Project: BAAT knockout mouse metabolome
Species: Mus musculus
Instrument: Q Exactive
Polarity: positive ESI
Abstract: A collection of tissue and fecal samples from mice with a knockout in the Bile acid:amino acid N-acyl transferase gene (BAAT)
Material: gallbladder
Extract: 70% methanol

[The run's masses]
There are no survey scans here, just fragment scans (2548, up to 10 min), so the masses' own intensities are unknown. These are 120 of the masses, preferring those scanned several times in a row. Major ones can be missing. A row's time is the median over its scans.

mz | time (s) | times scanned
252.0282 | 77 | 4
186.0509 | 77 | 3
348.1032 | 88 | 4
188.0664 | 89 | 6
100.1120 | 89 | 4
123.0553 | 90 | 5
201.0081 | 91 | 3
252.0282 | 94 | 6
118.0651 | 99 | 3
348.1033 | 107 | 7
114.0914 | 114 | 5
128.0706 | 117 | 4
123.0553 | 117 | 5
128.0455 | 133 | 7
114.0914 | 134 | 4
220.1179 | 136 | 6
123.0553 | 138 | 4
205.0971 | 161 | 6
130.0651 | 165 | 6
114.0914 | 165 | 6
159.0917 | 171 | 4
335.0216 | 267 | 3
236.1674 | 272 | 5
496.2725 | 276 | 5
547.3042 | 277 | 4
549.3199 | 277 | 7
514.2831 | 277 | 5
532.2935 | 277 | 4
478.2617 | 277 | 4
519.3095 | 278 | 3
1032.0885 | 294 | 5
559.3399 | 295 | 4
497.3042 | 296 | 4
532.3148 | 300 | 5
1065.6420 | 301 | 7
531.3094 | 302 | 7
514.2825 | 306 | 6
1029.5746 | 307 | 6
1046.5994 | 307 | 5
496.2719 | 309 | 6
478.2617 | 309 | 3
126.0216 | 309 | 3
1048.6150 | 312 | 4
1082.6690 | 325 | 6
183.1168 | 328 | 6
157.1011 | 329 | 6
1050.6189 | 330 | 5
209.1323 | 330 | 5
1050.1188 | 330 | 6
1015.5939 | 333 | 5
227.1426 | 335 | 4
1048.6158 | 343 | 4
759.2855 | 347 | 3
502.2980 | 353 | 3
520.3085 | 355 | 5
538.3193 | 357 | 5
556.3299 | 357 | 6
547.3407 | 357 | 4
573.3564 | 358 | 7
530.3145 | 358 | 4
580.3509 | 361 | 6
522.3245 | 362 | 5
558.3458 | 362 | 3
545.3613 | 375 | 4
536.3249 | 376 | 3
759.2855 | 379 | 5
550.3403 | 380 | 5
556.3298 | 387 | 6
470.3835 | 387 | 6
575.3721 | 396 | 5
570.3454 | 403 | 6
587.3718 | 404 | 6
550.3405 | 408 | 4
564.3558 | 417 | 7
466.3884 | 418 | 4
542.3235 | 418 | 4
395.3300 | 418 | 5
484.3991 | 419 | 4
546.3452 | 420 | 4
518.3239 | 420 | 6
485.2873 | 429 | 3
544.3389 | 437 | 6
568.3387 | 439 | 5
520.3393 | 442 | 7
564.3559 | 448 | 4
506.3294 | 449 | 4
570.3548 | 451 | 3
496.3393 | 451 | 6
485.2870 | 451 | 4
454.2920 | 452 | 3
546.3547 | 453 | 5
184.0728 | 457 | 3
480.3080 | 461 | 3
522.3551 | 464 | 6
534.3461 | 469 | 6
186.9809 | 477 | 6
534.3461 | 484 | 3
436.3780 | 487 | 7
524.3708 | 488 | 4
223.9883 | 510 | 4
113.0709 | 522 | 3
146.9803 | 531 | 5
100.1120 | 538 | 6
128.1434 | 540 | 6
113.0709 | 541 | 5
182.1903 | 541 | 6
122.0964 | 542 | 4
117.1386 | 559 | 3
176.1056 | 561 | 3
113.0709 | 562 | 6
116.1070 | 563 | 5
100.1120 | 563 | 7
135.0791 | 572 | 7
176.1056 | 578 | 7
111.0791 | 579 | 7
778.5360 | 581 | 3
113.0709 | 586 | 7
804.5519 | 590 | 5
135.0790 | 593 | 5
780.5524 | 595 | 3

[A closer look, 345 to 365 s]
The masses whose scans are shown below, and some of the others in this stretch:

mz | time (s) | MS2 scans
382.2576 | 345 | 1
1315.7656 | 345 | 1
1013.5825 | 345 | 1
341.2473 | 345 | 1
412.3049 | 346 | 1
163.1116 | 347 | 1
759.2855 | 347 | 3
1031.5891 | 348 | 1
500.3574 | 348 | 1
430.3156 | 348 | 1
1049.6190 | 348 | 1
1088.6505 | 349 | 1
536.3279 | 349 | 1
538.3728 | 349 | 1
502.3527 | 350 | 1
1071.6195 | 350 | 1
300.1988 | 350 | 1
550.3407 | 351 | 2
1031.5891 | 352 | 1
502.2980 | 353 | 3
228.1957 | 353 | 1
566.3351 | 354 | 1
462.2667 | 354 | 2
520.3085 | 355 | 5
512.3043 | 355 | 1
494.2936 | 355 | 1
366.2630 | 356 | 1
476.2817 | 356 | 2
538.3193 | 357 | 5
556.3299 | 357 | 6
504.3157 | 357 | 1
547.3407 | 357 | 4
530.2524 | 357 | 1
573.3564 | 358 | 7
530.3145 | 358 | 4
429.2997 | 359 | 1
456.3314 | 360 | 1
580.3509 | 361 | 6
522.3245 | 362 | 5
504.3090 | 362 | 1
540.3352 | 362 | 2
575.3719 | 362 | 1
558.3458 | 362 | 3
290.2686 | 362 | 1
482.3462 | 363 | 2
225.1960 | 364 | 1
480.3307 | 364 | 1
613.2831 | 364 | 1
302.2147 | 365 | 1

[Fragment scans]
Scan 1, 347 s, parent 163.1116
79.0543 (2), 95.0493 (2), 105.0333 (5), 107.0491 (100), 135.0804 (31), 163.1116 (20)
Ion formula C11H15O+; adduct and structure open. Confidence 1.00.
Peak formulas, by exact mass:
- m/z 105.0333 C7H5O+ (C4H10 lost)
- m/z 107.0491 C7H7O+ (C4H8 lost)
- m/z 135.0804 C9H11O+ (C2H4 lost)
- m/z 163.1116 precursor

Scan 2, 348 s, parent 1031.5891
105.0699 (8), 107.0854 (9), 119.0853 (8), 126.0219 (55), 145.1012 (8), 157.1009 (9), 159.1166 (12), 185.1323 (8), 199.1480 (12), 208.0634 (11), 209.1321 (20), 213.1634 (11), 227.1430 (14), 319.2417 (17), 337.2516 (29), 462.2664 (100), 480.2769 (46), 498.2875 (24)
Ion formula C52H91N2O14S2+; adduct and structure open. Confidence 1.00.
Peak formulas, by exact mass:
- m/z 105.0699 C8H9+
- m/z 107.0854 C8H11+
- m/z 119.0853 C9H11+
- m/z 126.0219 C2H8NO3S+
- m/z 145.1012 C11H13+
- m/z 157.1009 C12H13+
- m/z 159.1166 C12H15+
- m/z 185.1323 C14H17+
- m/z 199.1480 C15H19+
- m/z 208.0634 C7H14NO4S+
- m/z 213.1634 C16H21+
- m/z 227.1430 C16H19O+
- m/z 462.2664 C26H40NO4S+

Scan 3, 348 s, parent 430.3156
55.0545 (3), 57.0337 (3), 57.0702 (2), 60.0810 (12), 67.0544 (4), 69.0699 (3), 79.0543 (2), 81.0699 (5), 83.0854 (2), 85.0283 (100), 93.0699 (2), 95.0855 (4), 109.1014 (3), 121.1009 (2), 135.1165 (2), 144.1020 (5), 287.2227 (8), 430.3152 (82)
CAR 16:1;O2, C23H43NO6, [M+H]+; acylcarnitine by its class-specific fragments.
Peak formulas, by exact mass:
- m/z 60.0810 C3H10N+
- m/z 67.0544 C5H7+
- m/z 81.0699 C6H9+
- m/z 85.0283 C4H5O2+
- m/z 144.1020 C7H14NO2+
- m/z 430.3152 precursor

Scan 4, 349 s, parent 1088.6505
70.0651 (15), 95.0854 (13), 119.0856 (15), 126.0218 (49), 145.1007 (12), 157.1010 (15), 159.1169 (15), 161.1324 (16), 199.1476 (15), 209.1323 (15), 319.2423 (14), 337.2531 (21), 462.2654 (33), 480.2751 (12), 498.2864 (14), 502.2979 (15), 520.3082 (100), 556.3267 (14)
Fragments with one fitting formula: 161.1324 C12H17+, 159.1169 C12H15+, 157.1010 C12H13+, 145.1007 C11H13+, 119.0856 C9H11+, 95.0854 C7H11+, 70.0651 C4H8N+.

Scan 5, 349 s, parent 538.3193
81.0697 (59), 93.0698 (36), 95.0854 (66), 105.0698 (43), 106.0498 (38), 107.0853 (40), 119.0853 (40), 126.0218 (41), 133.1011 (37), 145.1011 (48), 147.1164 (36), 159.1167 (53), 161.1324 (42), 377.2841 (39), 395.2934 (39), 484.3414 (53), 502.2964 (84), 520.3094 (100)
Ion formula C29H48NO6S+; adduct and structure open. Confidence 0.97. Class: Steroids and steroid derivatives.
Peak formulas, by exact mass:
- m/z 81.0697 C6H9+
- m/z 93.0698 C7H9+
- m/z 95.0854 C7H11+
- m/z 105.0698 C8H9+
- m/z 106.0498 C3H8NO3+
- m/z 107.0853 C8H11+
- m/z 119.0853 C9H11+
- m/z 126.0218 C2H8NO3S+
- m/z 133.1011 C10H13+
- m/z 145.1011 C11H13+
- m/z 147.1164 C11H15+
- m/z 159.1167 C12H15+
- m/z 161.1324 C12H17+
- m/z 377.2841 C27H37O+
- m/z 395.2934 C27H39O2+
- m/z 502.2964 C29H44NO4S+ (2 H2O lost)
- m/z 520.3094 C29H46NO5S+ (H2O lost)

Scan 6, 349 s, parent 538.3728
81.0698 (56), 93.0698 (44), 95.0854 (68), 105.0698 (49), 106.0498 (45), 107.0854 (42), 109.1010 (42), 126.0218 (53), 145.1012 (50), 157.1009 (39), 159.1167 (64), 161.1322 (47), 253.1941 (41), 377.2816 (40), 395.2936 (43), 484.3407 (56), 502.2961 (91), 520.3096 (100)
Likely formula C30H51NO7 ([M+H]+, ion C30H52NO7+). Confidence 0.96.
Peak formulas, by exact mass:
- m/z 81.0698 C6H9+
- m/z 93.0698 C7H9+
- m/z 95.0854 C7H11+
- m/z 105.0698 C8H9+
- m/z 106.0498 C3H8NO3+
- m/z 107.0854 C8H11+
- m/z 109.1010 C8H13+
- m/z 145.1012 C11H13+
- m/z 157.1009 C12H13+
- m/z 159.1167 C12H15+
- m/z 161.1322 C12H17+
- m/z 253.1941 C19H25+
- m/z 395.2936 C27H39O2+
- m/z 484.3407 C30H46NO4+ (3 H2O lost)

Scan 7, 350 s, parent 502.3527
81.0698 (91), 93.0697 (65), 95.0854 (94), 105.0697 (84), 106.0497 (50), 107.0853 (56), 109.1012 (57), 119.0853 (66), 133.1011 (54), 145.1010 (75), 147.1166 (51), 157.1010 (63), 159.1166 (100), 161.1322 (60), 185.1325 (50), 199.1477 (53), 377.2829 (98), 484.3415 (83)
Comes out with scan 6, and the two masses fit one molecule, C30H51NO7, as [M+H]+ there and [M+H-2H2O]+ here. The ion is then C30H48NO5+.
Peak formulas, by exact mass:
- m/z 81.0698 C6H9+
- m/z 93.0697 C7H9+
- m/z 95.0854 C7H11+
- m/z 105.0697 C8H9+
- m/z 106.0497 C3H8NO3+
- m/z 107.0853 C8H11+
- m/z 109.1012 C8H13+
- m/z 119.0853 C9H11+
- m/z 133.1011 C10H13+
- m/z 145.1010 C11H13+
- m/z 147.1166 C11H15+
- m/z 157.1010 C12H13+
- m/z 159.1166 C12H15+
- m/z 161.1322 C12H17+
- m/z 185.1325 C14H17+
- m/z 199.1477 C15H19+
- m/z 377.2829 C27H37O+
- m/z 484.3415 C30H46NO4+ (H2O lost)

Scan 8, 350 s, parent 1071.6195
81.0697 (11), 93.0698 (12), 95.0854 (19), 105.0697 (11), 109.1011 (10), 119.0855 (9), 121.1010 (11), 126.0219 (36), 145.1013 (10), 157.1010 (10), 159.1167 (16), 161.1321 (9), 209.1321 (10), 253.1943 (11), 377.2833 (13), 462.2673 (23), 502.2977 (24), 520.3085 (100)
Fragments with one fitting formula: 161.1321 C12H17+, 159.1167 C12H15+, 157.1010 C12H13+, 145.1013 C11H13+, 121.1010 C9H13+, 119.0855 C9H11+, 109.1011 C8H13+, 105.0697 C8H9+, 95.0854 C7H11+, 93.0698 C7H9+, 81.0697 C6H9+.

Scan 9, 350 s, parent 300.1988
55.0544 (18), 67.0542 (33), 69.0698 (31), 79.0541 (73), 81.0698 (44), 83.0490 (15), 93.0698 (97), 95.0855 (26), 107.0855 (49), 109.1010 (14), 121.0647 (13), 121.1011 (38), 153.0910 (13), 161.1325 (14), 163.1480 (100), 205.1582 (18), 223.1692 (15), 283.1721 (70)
Ion formula C16H30NO2S+; adduct and structure open. Confidence 0.93.
Peak formulas, by exact mass:
- m/z 55.0544 C4H7+
- m/z 67.0542 C5H7+
- m/z 69.0698 C5H9+
- m/z 79.0541 C6H7+
- m/z 81.0698 C6H9+
- m/z 83.0490 C5H7O+
- m/z 93.0698 C7H9+
- m/z 95.0855 C7H11+
- m/z 107.0855 C8H11+ (C8H19NO2S lost)
- m/z 109.1010 C8H13+ (C8H17NO2S lost)
- m/z 121.0647 C8H9O+
- m/z 121.1011 C9H13+ (C7H17NO2S lost)
- m/z 153.0910 C9H13O2+ (C7H17NS lost)
- m/z 161.1325 C12H17+
- m/z 163.1480 C12H19+ (C4H11NO2S lost)
- m/z 205.1582 C14H21O+
- m/z 223.1692 C14H23O2+ (C2H7NS lost)
- m/z 283.1721 C16H27O2S+ (NH3 lost)

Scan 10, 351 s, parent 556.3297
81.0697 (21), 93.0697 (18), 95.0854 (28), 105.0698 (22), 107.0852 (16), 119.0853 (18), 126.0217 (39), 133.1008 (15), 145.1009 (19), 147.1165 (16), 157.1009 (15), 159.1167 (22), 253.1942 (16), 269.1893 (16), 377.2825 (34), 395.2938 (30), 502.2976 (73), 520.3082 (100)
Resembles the [M+H]+ spectrum of Taurodeoxycholic acid (CC(CCC(=O)NCCS(=O)(=O)O)C1CCC2C3CCC4CC(O)CCC4(C)C3CC(O)C12C, m/z 500.3040); the precursor differs by +C3H4O. Ion C29H50NO7S+, neutral C29H49NO7S. Treat the relationship as a lead only.
Peak formulas, by exact mass:
- m/z 81.0697 C6H9+
- m/z 93.0697 C7H9+
- m/z 95.0854 C7H11+
- m/z 105.0698 C8H9+
- m/z 107.0852 C8H11+
- m/z 119.0853 C9H11+
- m/z 126.0217 C2H8NO3S+
- m/z 133.1008 C10H13+
- m/z 145.1009 C11H13+
- m/z 147.1165 C11H15+
- m/z 157.1009 C12H13+
- m/z 159.1167 C12H15+
- m/z 269.1893 C19H25O+
- m/z 377.2825 C27H37O+
- m/z 395.2938 C27H39O2+
- m/z 520.3082 C29H46NO5S+ (2 H2O lost)

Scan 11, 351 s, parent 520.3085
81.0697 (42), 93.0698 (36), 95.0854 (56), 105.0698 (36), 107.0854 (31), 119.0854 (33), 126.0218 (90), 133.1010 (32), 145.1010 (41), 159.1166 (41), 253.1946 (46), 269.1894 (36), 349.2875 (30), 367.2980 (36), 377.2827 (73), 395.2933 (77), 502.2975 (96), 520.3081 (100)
Comes out with scan 10, and the two masses fit one molecule, C29H49NO7S, as [M+H]+ there and [M+H-2H2O]+ here. That would make the ion C29H46NO5S+.
Peak formulas, by exact mass:
- m/z 81.0697 C6H9+
- m/z 93.0698 C7H9+
- m/z 95.0854 C7H11+
- m/z 105.0698 C8H9+
- m/z 107.0854 C8H11+
- m/z 119.0854 C9H11+
- m/z 126.0218 C2H8NO3S+
- m/z 133.1010 C10H13+
- m/z 145.1010 C11H13+
- m/z 159.1166 C12H15+
- m/z 253.1946 C19H25+
- m/z 269.1894 C19H25O+
- m/z 349.2875 C26H37+ (C3H9NO5S lost)
- m/z 367.2980 C26H39O+ (C3H7NO4S lost)
- m/z 377.2827 C27H37O+
- m/z 395.2933 C27H39O2+ (C2H7NO3S lost)
- m/z 502.2975 C29H44NO4S+ (H2O lost)
- m/z 520.3081 precursor

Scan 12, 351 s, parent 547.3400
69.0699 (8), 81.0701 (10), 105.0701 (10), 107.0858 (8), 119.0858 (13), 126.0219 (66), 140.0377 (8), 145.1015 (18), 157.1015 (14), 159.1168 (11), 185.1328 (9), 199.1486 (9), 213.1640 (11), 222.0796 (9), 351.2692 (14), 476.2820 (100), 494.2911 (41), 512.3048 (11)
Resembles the [M+NH4]+ spectrum of Taurocholic acid (CC(CCC(=O)NCCS(=O)(=O)O)C1CCC2C3C(O)CC4CC(O)CCC4(C)C3CC(O)C12C, m/z 533.3255); the precursor differs by +CH2. Formula C27H47NO7S, [M+NH4]+. The link is tentative.
Peak formulas, by exact mass:
- m/z 69.0699 C5H9+
- m/z 81.0701 C6H9+
- m/z 105.0701 C8H9+
- m/z 107.0858 C8H11+
- m/z 119.0858 C9H11+
- m/z 126.0219 C2H8NO3S+
- m/z 140.0377 C3H10NO3S+
- m/z 145.1015 C11H13+
- m/z 157.1015 C12H13+
- m/z 159.1168 C12H15+
- m/z 185.1328 C14H17+
- m/z 199.1486 C15H19+
- m/z 213.1640 C16H21+
- m/z 222.0796 C8H16NO4S+
- m/z 351.2692 C25H35O+
- m/z 476.2820 C27H42NO4S+
- m/z 494.2911 C27H44NO5S+ (2 H2O + NH3 lost)
- m/z 512.3048 C27H46NO6S+ (H2O + NH3 lost)

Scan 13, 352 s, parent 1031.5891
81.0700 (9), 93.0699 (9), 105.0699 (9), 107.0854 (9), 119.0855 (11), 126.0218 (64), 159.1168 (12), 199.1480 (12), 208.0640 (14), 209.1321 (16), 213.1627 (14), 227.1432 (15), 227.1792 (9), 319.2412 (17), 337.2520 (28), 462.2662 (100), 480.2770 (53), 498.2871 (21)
Ion formula C52H91N2O14S2+; adduct and structure open. Confidence 1.00. Class: Steroids and steroid derivatives.
Peak formulas, by exact mass:
- m/z 81.0700 C6H9+
- m/z 93.0699 C7H9+
- m/z 105.0699 C8H9+
- m/z 107.0854 C8H11+
- m/z 119.0855 C9H11+
- m/z 126.0218 C2H8NO3S+
- m/z 159.1168 C12H15+
- m/z 199.1480 C15H19+
- m/z 208.0640 C7H14NO4S+
- m/z 213.1627 C16H21+
- m/z 227.1432 C16H19O+
- m/z 227.1792 C17H23+
- m/z 462.2662 C26H40NO4S+
- m/z 480.2770 C26H42NO5S+

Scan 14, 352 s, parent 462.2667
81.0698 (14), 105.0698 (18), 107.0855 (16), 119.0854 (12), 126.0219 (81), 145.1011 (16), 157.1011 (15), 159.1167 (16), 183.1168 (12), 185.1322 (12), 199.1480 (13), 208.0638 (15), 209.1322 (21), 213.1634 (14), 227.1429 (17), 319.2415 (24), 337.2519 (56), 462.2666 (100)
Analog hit: Taurocholic acid | CC(CCC(=O)NCCS(=O)(=O)O)C1CCC2C3C(O)CC4CC(O)CCC4(C)C3CC(O)C12C | [M+H-2H2O]+ | delta -18.0106 | -H2O. Ion formula C26H40NO4S+. The scaffold is a hypothesis.
Peak formulas, by exact mass:
- m/z 81.0698 C6H9+
- m/z 105.0698 C8H9+
- m/z 107.0855 C8H11+
- m/z 119.0854 C9H11+
- m/z 126.0219 C2H8NO3S+
- m/z 145.1011 C11H13+
- m/z 157.1011 C12H13+
- m/z 159.1167 C12H15+
- m/z 183.1168 C14H15+
- m/z 185.1322 C14H17+
- m/z 199.1480 C15H19+
- m/z 208.0638 C7H14NO4S+
- m/z 209.1322 C16H17+
- m/z 213.1634 C16H21+
- m/z 319.2415 C24H31+
- m/z 337.2519 C24H33O+ (C2H7NO3S lost)
- m/z 462.2666 precursor

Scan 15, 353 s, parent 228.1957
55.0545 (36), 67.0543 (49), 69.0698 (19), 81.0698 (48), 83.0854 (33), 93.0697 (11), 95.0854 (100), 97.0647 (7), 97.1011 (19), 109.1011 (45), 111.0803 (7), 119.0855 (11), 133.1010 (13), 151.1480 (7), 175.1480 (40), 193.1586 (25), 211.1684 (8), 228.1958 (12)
Ion formula C13H26NO2+; adduct and structure open. Confidence 1.00.
Peak formulas, by exact mass:
- m/z 55.0545 C4H7+ (C9H19NO2 lost)
- m/z 67.0543 C5H7+ (C8H19NO2 lost)
- m/z 69.0698 C5H9+ (C8H17NO2 lost)
- m/z 81.0698 C6H9+ (C7H17NO2 lost)
- m/z 83.0854 C6H11+ (C7H15NO2 lost)
- m/z 93.0697 C7H9+
- m/z 95.0854 C7H11+ (C6H15NO2 lost)
- m/z 97.0647 C6H9O+ (C7H17NO lost)
- m/z 97.1011 C7H13+ (C6H13NO2 lost)
- m/z 109.1011 C8H13+ (C5H13NO2 lost)
- m/z 111.0803 C7H11O+ (C6H15NO lost)
- m/z 119.0855 C9H11+
- m/z 133.1010 C10H13+
- m/z 151.1480 C11H19+ (C2H7NO2 lost)
- m/z 175.1480 C13H19+ (2 H2O + NH3 lost)
- m/z 193.1586 C13H21O+ (H2O + NH3 lost)
- m/z 211.1684 C13H23O2+ (NH3 lost)
- m/z 228.1958 precursor

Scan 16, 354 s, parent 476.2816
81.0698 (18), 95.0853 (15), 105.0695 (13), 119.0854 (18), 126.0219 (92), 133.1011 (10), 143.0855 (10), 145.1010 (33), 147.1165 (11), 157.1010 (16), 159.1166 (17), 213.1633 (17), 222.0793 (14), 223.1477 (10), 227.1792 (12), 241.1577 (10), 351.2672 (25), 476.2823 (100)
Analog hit: (((7a,12b)-7,12-dihydroxy-24-oxocholan-24-yl)amino)ethanesulfonic acid | CC(CCC(=O)NCCS(=O)(=O)O)C1CCC2C3C(O)CC4CCCCC4(C)C3CC(O)C12C | [M+H-2H2O]+ | delta +12.0000 | +C. Ion formula C27H42NO4S+. The scaffold is a hypothesis.
Peak formulas, by exact mass:
- m/z 81.0698 C6H9+
- m/z 95.0853 C7H11+
- m/z 105.0695 C8H9+
- m/z 119.0854 C9H11+
- m/z 126.0219 C2H8NO3S+
- m/z 133.1011 C10H13+
- m/z 143.0855 C11H11+
- m/z 145.1010 C11H13+
- m/z 147.1165 C11H15+
- m/z 157.1010 C12H13+
- m/z 159.1166 C12H15+
- m/z 213.1633 C16H21+
- m/z 223.1477 C17H19+
- m/z 227.1792 C17H23+
- m/z 241.1577 C17H21O+
- m/z 351.2672 C25H35O+ (C2H7NO3S lost)
- m/z 476.2823 precursor

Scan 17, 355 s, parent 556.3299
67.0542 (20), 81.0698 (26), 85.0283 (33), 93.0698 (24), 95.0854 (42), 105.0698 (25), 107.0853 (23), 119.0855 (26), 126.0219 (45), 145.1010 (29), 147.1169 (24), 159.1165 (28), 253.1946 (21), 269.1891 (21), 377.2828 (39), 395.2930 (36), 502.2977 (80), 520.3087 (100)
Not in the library, but it fragments like Taurodeoxycholic acid (CC(CCC(=O)NCCS(=O)(=O)O)C1CCC2C3CCC4CC(O)CCC4(C)C3CC(O)C12C) offset by +56.0262 = +C3H4O. Formula C29H49NO7S, [M+H]+. Treat the relationship as a lead only.
Peak formulas, by exact mass:
- m/z 67.0542 C5H7+
- m/z 81.0698 C6H9+
- m/z 93.0698 C7H9+
- m/z 95.0854 C7H11+
- m/z 105.0698 C8H9+
- m/z 107.0853 C8H11+
- m/z 119.0855 C9H11+
- m/z 126.0219 C2H8NO3S+
- m/z 145.1010 C11H13+
- m/z 147.1169 C11H15+
- m/z 159.1165 C12H15+
- m/z 269.1891 C19H25O+
- m/z 377.2828 C27H37O+
- m/z 395.2930 C27H39O2+
- m/z 520.3087 C29H46NO5S+ (2 H2O lost)

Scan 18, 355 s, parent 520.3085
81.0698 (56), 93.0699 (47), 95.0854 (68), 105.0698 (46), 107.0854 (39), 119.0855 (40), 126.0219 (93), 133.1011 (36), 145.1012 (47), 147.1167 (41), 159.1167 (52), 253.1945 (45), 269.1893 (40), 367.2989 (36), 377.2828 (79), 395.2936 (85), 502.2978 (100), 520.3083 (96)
Elutes with scan 10, and the two masses fit one molecule, C29H49NO7S, as [M+H]+ there and [M+H-2H2O]+ here. So this ion is probably C29H46NO5S+.
Peak formulas, by exact mass:
- m/z 81.0698 C6H9+
- m/z 93.0699 C7H9+
- m/z 95.0854 C7H11+
- m/z 105.0698 C8H9+
- m/z 107.0854 C8H11+
- m/z 119.0855 C9H11+
- m/z 126.0219 C2H8NO3S+
- m/z 133.1011 C10H13+
- m/z 145.1012 C11H13+
- m/z 147.1167 C11H15+
- m/z 159.1167 C12H15+
- m/z 253.1945 C19H25+
- m/z 269.1893 C19H25O+
- m/z 367.2989 C26H39O+ (C3H7NO4S lost)
- m/z 377.2828 C27H37O+
- m/z 395.2936 C27H39O2+ (C2H7NO3S lost)
- m/z 502.2978 C29H44NO4S+ (H2O lost)
- m/z 520.3083 precursor

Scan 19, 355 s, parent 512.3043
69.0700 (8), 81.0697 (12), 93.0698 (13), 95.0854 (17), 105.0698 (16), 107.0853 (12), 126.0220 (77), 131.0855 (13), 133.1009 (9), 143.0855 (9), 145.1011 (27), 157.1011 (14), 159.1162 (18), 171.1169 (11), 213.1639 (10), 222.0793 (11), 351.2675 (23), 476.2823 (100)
Appears at about the same time as scan 12, and together they fit one molecule, C27H47NO7S, as [M+NH4]+ there and [M+H-H2O]+ here. So this ion is probably C27H46NO6S+.
Peak formulas, by exact mass:
- m/z 69.0700 C5H9+
- m/z 81.0697 C6H9+
- m/z 93.0698 C7H9+
- m/z 95.0854 C7H11+
- m/z 105.0698 C8H9+
- m/z 107.0853 C8H11+
- m/z 126.0220 C2H8NO3S+
- m/z 131.0855 C10H11+
- m/z 133.1009 C10H13+
- m/z 143.0855 C11H11+
- m/z 145.1011 C11H13+
- m/z 157.1011 C12H13+
- m/z 159.1162 C12H15+
- m/z 171.1169 C13H15+
- m/z 213.1639 C16H21+
- m/z 351.2675 C25H35O+
- m/z 476.2823 C27H42NO4S+ (2 H2O lost)

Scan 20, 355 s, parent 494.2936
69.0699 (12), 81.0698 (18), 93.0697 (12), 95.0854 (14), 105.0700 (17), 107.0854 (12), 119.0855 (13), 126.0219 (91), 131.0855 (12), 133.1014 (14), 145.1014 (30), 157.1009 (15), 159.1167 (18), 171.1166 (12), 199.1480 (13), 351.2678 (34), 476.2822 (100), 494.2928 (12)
Elutes with scan 12, and the two masses fit one molecule, C27H47NO7S, as [M+NH4]+ there and [M+H-2H2O]+ here. So this ion is probably C27H44NO5S+.
Peak formulas, by exact mass:
- m/z 69.0699 C5H9+
- m/z 81.0698 C6H9+
- m/z 93.0697 C7H9+
- m/z 95.0854 C7H11+
- m/z 105.0700 C8H9+
- m/z 107.0854 C8H11+
- m/z 119.0855 C9H11+
- m/z 126.0219 C2H8NO3S+
- m/z 131.0855 C10H11+
- m/z 133.1014 C10H13+
- m/z 145.1014 C11H13+
- m/z 157.1009 C12H13+
- m/z 159.1167 C12H15+
- m/z 171.1166 C13H15+
- m/z 199.1480 C15H19+
- m/z 351.2678 C25H35O+
- m/z 494.2928 precursor

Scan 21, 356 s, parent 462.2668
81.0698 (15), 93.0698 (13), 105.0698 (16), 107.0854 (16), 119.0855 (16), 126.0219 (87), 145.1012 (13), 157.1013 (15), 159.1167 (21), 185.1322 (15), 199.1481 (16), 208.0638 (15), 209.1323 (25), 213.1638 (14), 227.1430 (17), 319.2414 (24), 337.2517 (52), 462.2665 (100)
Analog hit: Taurocholic acid | CC(CCC(=O)NCCS(=O)(=O)O)C1CCC2C3C(O)CC4CC(O)CCC4(C)C3CC(O)C12C | [M+H-2H2O]+ | delta -18.0106 | -H2O. That gives C26H40NO4S+. The scaffold is a hypothesis.
Peak formulas, by exact mass:
- m/z 81.0698 C6H9+
- m/z 93.0698 C7H9+
- m/z 105.0698 C8H9+
- m/z 107.0854 C8H11+
- m/z 119.0855 C9H11+
- m/z 126.0219 C2H8NO3S+
- m/z 145.1012 C11H13+
- m/z 157.1013 C12H13+
- m/z 159.1167 C12H15+
- m/z 185.1322 C14H17+
- m/z 199.1481 C15H19+
- m/z 208.0638 C7H14NO4S+
- m/z 209.1323 C16H17+
- m/z 213.1638 C16H21+
- m/z 319.2414 C24H31+
- m/z 337.2517 C24H33O+ (C2H7NO3S lost)
- m/z 462.2665 precursor

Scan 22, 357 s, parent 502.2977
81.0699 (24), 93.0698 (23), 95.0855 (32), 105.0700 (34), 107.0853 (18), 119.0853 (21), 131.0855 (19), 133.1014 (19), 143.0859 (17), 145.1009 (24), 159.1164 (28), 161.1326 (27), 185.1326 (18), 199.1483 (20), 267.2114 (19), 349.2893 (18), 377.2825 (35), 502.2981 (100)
Best ion formula, uncertain: C29H44NO4S+. May be an in-source fragment. Confidence 0.82.
Peak formulas, by exact mass:
- m/z 81.0699 C6H9+
- m/z 93.0698 C7H9+
- m/z 95.0855 C7H11+
- m/z 105.0700 C8H9+
- m/z 107.0853 C8H11+
- m/z 119.0853 C9H11+
- m/z 131.0855 C10H11+
- m/z 133.1014 C10H13+
- m/z 143.0859 C11H11+
- m/z 145.1009 C11H13+
- m/z 159.1164 C12H15+
- m/z 161.1326 C12H17+
- m/z 185.1326 C14H17+
- m/z 199.1483 C15H19+
- m/z 267.2114 C20H27+
- m/z 349.2893 C26H37+ (C3H7NO4S lost)
- m/z 377.2825 C27H37O+ (C2H7NO3S lost)
- m/z 502.2981 precursor

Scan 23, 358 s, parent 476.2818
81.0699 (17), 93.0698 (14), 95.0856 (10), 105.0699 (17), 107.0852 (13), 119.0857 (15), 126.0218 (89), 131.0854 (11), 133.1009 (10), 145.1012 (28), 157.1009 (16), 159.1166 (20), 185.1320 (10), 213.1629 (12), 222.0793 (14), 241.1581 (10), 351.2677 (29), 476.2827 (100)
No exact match. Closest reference: (((7a,12b)-7,12-dihydroxy-24-oxocholan-24-yl)amino)ethanesulfonic acid, CC(CCC(=O)NCCS(=O)(=O)O)C1CCC2C3C(O)CC4CCCCC4(C)C3CC(O)C12C ([M+H-2H2O]+ 464.2829), shifted by +12.0000 (+C). Ion formula C27H42NO4S+. The formula is firmer than the structure.
Peak formulas, by exact mass:
- m/z 81.0699 C6H9+
- m/z 93.0698 C7H9+
- m/z 95.0856 C7H11+
- m/z 105.0699 C8H9+
- m/z 107.0852 C8H11+
- m/z 119.0857 C9H11+
- m/z 126.0218 C2H8NO3S+
- m/z 131.0854 C10H11+
- m/z 133.1009 C10H13+
- m/z 145.1012 C11H13+
- m/z 157.1009 C12H13+
- m/z 159.1166 C12H15+
- m/z 185.1320 C14H17+
- m/z 213.1629 C16H21+
- m/z 241.1581 C17H21O+
- m/z 351.2677 C25H35O+ (C2H7NO3S lost)
- m/z 476.2827 precursor

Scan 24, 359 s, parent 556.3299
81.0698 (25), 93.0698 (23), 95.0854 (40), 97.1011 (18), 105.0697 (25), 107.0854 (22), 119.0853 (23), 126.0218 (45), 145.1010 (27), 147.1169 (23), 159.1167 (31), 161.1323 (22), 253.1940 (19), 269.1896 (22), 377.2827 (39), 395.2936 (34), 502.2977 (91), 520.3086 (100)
Level 3: related to the [M+H]+ ion of Taurodeoxycholic acid, CC(CCC(=O)NCCS(=O)(=O)O)C1CCC2C3CCC4CC(O)CCC4(C)C3CC(O)C12C, with +C3H4O (+56.0262 Da). Ion C29H50NO7S+, neutral C29H49NO7S. The link is tentative.
Peak formulas, by exact mass:
- m/z 81.0698 C6H9+
- m/z 93.0698 C7H9+
- m/z 95.0854 C7H11+
- m/z 105.0697 C8H9+
- m/z 107.0854 C8H11+
- m/z 119.0853 C9H11+
- m/z 126.0218 C2H8NO3S+
- m/z 145.1010 C11H13+
- m/z 147.1169 C11H15+
- m/z 159.1167 C12H15+
- m/z 161.1323 C12H17+
- m/z 269.1896 C19H25O+
- m/z 377.2827 C27H37O+
- m/z 395.2936 C27H39O2+
- m/z 520.3086 C29H46NO5S+ (2 H2O lost)

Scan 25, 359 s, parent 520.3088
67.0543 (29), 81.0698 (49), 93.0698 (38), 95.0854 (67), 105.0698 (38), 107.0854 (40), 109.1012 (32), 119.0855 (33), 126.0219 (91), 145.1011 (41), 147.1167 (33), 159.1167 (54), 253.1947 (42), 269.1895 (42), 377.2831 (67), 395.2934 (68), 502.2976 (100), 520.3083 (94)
Appears at about the same time as scan 10, and together they fit one molecule, C29H49NO7S, as [M+H]+ there and [M+H-2H2O]+ here. So this ion is probably C29H46NO5S+.
Peak formulas, by exact mass:
- m/z 67.0543 C5H7+
- m/z 81.0698 C6H9+
- m/z 93.0698 C7H9+
- m/z 95.0854 C7H11+
- m/z 105.0698 C8H9+
- m/z 107.0854 C8H11+
- m/z 109.1012 C8H13+
- m/z 119.0855 C9H11+
- m/z 126.0219 C2H8NO3S+
- m/z 145.1011 C11H13+
- m/z 147.1167 C11H15+
- m/z 159.1167 C12H15+
- m/z 269.1895 C19H25O+
- m/z 377.2831 C27H37O+
- m/z 395.2934 C27H39O2+ (C2H7NO3S lost)
- m/z 520.3083 precursor

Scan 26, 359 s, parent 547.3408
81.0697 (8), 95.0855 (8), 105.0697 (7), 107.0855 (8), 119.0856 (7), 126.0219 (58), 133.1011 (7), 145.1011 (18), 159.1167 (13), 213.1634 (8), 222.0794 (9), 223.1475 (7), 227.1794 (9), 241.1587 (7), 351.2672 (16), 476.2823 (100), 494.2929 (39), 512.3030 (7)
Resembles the [M+NH4]+ spectrum of Taurocholic acid (CC(CCC(=O)NCCS(=O)(=O)O)C1CCC2C3C(O)CC4CC(O)CCC4(C)C3CC(O)C12C, m/z 533.3255); the precursor differs by +CH2. That gives C27H47NO7S ([M+NH4]+). Suggests one more CH2 (methylated form or homolog). The scaffold is a hypothesis.
Peak formulas, by exact mass:
- m/z 81.0697 C6H9+
- m/z 95.0855 C7H11+
- m/z 105.0697 C8H9+
- m/z 107.0855 C8H11+
- m/z 119.0856 C9H11+
- m/z 126.0219 C2H8NO3S+
- m/z 133.1011 C10H13+
- m/z 145.1011 C11H13+
- m/z 159.1167 C12H15+
- m/z 213.1634 C16H21+
- m/z 222.0794 C8H16NO4S+
- m/z 227.1794 C17H23+
- m/z 241.1587 C17H21O+
- m/z 476.2823 C27H42NO4S+
- m/z 494.2929 C27H44NO5S+ (2 H2O + NH3 lost)
- m/z 512.3030 C27H46NO6S+ (H2O + NH3 lost)

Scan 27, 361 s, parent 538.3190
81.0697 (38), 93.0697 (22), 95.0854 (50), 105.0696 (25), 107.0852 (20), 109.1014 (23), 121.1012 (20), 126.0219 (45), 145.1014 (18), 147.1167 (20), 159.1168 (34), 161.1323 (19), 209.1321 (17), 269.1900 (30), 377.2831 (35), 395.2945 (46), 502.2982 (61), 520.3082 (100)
Comes out with scan 10, and together they fit one molecule, C29H49NO7S, as [M+H]+ there and [M+H-H2O]+ here. Going by this scan only: [M+H-2H2O]+ of C29H51NO8S; a weak lead is CC(CCC(O)C(C)C(=O)NCCS(=O)(=O)O)C1CCC2C3C(O)CC4CC(O)CCC4(C)C3CC(O)C12C or something close to it. Confidence 0.63.
Peak formulas, by exact mass:
- m/z 81.0697 C6H9+
- m/z 93.0697 C7H9+
- m/z 95.0854 C7H11+
- m/z 105.0696 C8H9+
- m/z 107.0852 C8H11+
- m/z 109.1014 C8H13+
- m/z 121.1012 C9H13+
- m/z 126.0219 C2H8NO3S+
- m/z 145.1014 C11H13+
- m/z 147.1167 C11H15+
- m/z 159.1168 C12H15+
- m/z 161.1323 C12H17+
- m/z 209.1321 C16H17+
- m/z 269.1900 C19H25O+
- m/z 377.2831 C27H37O+
- m/z 395.2945 C27H39O2+
- m/z 502.2982 C29H44NO4S+ (2 H2O lost)
- m/z 520.3082 C29H46NO5S+ (H2O lost)

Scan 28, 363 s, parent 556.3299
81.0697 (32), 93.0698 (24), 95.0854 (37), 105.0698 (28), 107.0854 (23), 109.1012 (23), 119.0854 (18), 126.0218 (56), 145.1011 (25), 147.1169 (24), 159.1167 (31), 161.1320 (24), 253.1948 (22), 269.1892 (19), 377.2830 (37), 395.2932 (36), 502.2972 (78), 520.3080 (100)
Appears at about the same time as scan 27, and together they fit one molecule, C29H51NO8S, as [M+H-2H2O]+ there and [M+H-H2O]+ here. The ion is then C29H50NO7S+.
Peak formulas, by exact mass:
- m/z 81.0697 C6H9+
- m/z 93.0698 C7H9+
- m/z 95.0854 C7H11+
- m/z 105.0698 C8H9+
- m/z 107.0854 C8H11+
- m/z 109.1012 C8H13+
- m/z 119.0854 C9H11+
- m/z 126.0218 C2H8NO3S+
- m/z 145.1011 C11H13+
- m/z 147.1169 C11H15+
- m/z 159.1167 C12H15+
- m/z 161.1320 C12H17+
- m/z 269.1892 C19H25O+
- m/z 377.2830 C27H37O+
- m/z 395.2932 C27H39O2+
- m/z 520.3080 C29H46NO5S+ (2 H2O lost)

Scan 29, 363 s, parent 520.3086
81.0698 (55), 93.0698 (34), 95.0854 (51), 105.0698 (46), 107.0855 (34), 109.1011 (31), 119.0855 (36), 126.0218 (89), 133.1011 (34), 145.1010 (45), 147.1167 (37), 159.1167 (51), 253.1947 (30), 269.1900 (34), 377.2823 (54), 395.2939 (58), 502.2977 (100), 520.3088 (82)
This mass peaks at the same time as that of scan 10, and together they fit one molecule, C29H49NO7S, as [M+H]+ there and [M+H-2H2O]+ here. So this ion is probably C29H46NO5S+.
Peak formulas, by exact mass:
- m/z 81.0698 C6H9+
- m/z 93.0698 C7H9+
- m/z 95.0854 C7H11+
- m/z 105.0698 C8H9+
- m/z 107.0855 C8H11+
- m/z 109.1011 C8H13+
- m/z 119.0855 C9H11+
- m/z 126.0218 C2H8NO3S+
- m/z 133.1011 C10H13+
- m/z 145.1010 C11H13+
- m/z 147.1167 C11H15+
- m/z 159.1167 C12H15+
- m/z 269.1900 C19H25O+
- m/z 377.2823 C27H37O+
- m/z 520.3088 precursor

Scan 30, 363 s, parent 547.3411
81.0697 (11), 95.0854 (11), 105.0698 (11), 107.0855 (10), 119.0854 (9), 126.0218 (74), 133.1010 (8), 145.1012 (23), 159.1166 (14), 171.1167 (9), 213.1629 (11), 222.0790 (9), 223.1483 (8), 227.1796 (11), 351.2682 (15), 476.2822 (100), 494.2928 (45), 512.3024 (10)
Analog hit: Taurocholic acid | CC(CCC(=O)NCCS(=O)(=O)O)C1CCC2C3C(O)CC4CC(O)CCC4(C)C3CC(O)C12C | [M+NH4]+ | delta +14.0157 | +CH2. So [M+NH4]+ of C27H47NO7S. Suggests one more CH2 (methylated form or homolog). The link is tentative.
Peak formulas, by exact mass:
- m/z 81.0697 C6H9+
- m/z 95.0854 C7H11+
- m/z 105.0698 C8H9+
- m/z 107.0855 C8H11+
- m/z 119.0854 C9H11+
- m/z 126.0218 C2H8NO3S+
- m/z 133.1010 C10H13+
- m/z 145.1012 C11H13+
- m/z 159.1166 C12H15+
- m/z 171.1167 C13H15+
- m/z 213.1629 C16H21+
- m/z 222.0790 C8H16NO4S+
- m/z 223.1483 C17H19+
- m/z 227.1796 C17H23+
- m/z 476.2822 C27H42NO4S+
- m/z 494.2928 C27H44NO5S+ (2 H2O + NH3 lost)
- m/z 512.3024 C27H46NO6S+ (H2O + NH3 lost)

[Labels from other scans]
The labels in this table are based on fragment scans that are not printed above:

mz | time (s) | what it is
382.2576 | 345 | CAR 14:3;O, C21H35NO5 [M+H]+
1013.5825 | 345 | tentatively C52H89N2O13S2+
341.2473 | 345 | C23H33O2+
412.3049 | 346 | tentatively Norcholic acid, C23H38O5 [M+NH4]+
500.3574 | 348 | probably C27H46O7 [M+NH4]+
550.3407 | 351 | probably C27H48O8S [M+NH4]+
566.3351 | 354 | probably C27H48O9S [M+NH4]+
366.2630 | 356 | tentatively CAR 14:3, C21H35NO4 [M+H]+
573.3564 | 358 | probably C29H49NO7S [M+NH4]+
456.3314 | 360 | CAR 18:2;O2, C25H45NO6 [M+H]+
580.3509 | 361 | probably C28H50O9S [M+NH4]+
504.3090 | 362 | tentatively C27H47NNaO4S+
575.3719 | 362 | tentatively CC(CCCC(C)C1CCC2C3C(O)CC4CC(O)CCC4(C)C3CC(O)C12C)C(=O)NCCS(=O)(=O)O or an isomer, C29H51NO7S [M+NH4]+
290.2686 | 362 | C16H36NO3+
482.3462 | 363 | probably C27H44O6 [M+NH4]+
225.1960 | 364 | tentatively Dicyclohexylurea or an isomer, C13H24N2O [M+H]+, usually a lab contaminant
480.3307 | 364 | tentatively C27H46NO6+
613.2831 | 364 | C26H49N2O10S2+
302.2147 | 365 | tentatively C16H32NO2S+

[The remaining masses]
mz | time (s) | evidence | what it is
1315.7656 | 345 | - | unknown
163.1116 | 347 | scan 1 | C11H15O+
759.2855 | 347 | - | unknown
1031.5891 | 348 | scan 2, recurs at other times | C52H91N2O14S2+ (perhaps background, or a peak's tail)
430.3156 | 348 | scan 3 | CAR 16:1;O2, C23H43NO6 [M+H]+
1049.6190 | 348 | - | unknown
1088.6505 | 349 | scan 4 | unknown
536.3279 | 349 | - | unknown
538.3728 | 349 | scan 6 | probably C30H51NO7 [M+H]+
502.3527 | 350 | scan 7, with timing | probably [M+H-2H2O]+ of the molecule that gives 538.3728 (C30H51NO7)
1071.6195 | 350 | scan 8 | unknown
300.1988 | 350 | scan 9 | C16H30NO2S+
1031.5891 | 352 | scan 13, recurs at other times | C52H91N2O14S2+ (perhaps background, or a peak's tail)
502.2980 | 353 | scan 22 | tentatively C29H44NO4S+
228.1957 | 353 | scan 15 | C13H26NO2+
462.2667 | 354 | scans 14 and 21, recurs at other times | C26H40NO4S+ (perhaps background, or a peak's tail)
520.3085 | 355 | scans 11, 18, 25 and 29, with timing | probably [M+H-2H2O]+ of the molecule that gives 573.3564 (C29H49NO7S)
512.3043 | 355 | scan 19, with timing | probably [M+H-H2O]+ of the molecule that gives 547.3407 (C27H47NO7S)
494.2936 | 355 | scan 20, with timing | probably [M+H-2H2O]+ of the molecule that gives 547.3407 (C27H47NO7S)
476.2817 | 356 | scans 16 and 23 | C27H42NO4S+
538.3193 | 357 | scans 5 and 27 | tentatively CC(CCC(O)C(C)C(=O)NCCS(=O)(=O)O)C1CCC2C3C(O)CC4CC(O)CCC4(C)C3CC(O)C12C or an isomer, C29H51NO8S [M+H-2H2O]+
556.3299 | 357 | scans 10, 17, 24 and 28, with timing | probably [M+H-H2O]+ of the molecule that gives 538.3193 (C29H51NO8S)
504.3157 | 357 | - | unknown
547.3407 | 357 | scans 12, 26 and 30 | probably C27H47NO7S [M+NH4]+
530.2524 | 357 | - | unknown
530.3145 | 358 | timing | probably [M+H]+ of the molecule that gives 547.3407 (C27H47NO7S)
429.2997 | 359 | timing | probably [M+H-2H2O]+ of the molecule that gives 482.3462 (C27H44O6)
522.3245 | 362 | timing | probably [M+H-2H2O]+ of the molecule that gives 575.3719 (C29H51NO7S)
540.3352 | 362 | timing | probably [M+H-H2O]+ of the molecule that gives 575.3719 (C29H51NO7S)
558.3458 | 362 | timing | probably [M+H]+ of the molecule that gives 575.3719 (C29H51NO7S)

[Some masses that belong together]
- At 349 s, 2 masses probably come from one molecule, C30H51NO7: 538.3728 [M+H]+ and 502.3527 [M+H-2H2O]+.
- At 357 s, 2 masses probably come from one molecule, tentatively CC(CCC(O)C(C)C(=O)NCCS(=O)(=O)O)C1CCC2C3C(O)CC4CC(O)CCC4(C)C3CC(O)C12C or an isomer (C29H51NO8S): 538.3193 [M+H-2H2O]+ and 556.3299 [M+H-H2O]+.
- At 357 s, 4 masses probably come from one molecule, C27H47NO7S: 547.3407 [M+NH4]+, 530.3145 [M+H]+, 512.3043 [M+H-H2O]+ and 494.2936 [M+H-2H2O]+.
- At 358 s, 2 masses probably come from one molecule, C29H49NO7S: 573.3564 [M+NH4]+ and 520.3085 [M+H-2H2O]+.
- At 362 s, 4 masses probably come from one molecule, tentatively CC(CCCC(C)C1CCC2C3C(O)CC4CC(O)CCC4(C)C3CC(O)C12C)C(=O)NCCS(=O)(=O)O or an isomer (C29H51NO7S): 575.3719 [M+NH4]+, 558.3458 [M+H]+, 540.3352 [M+H-H2O]+ and 522.3245 [M+H-2H2O]+.
- At 363 s, 2 masses probably come from one molecule, C27H44O6: 482.3462 [M+NH4]+ and 429.2997 [M+H-2H2O]+.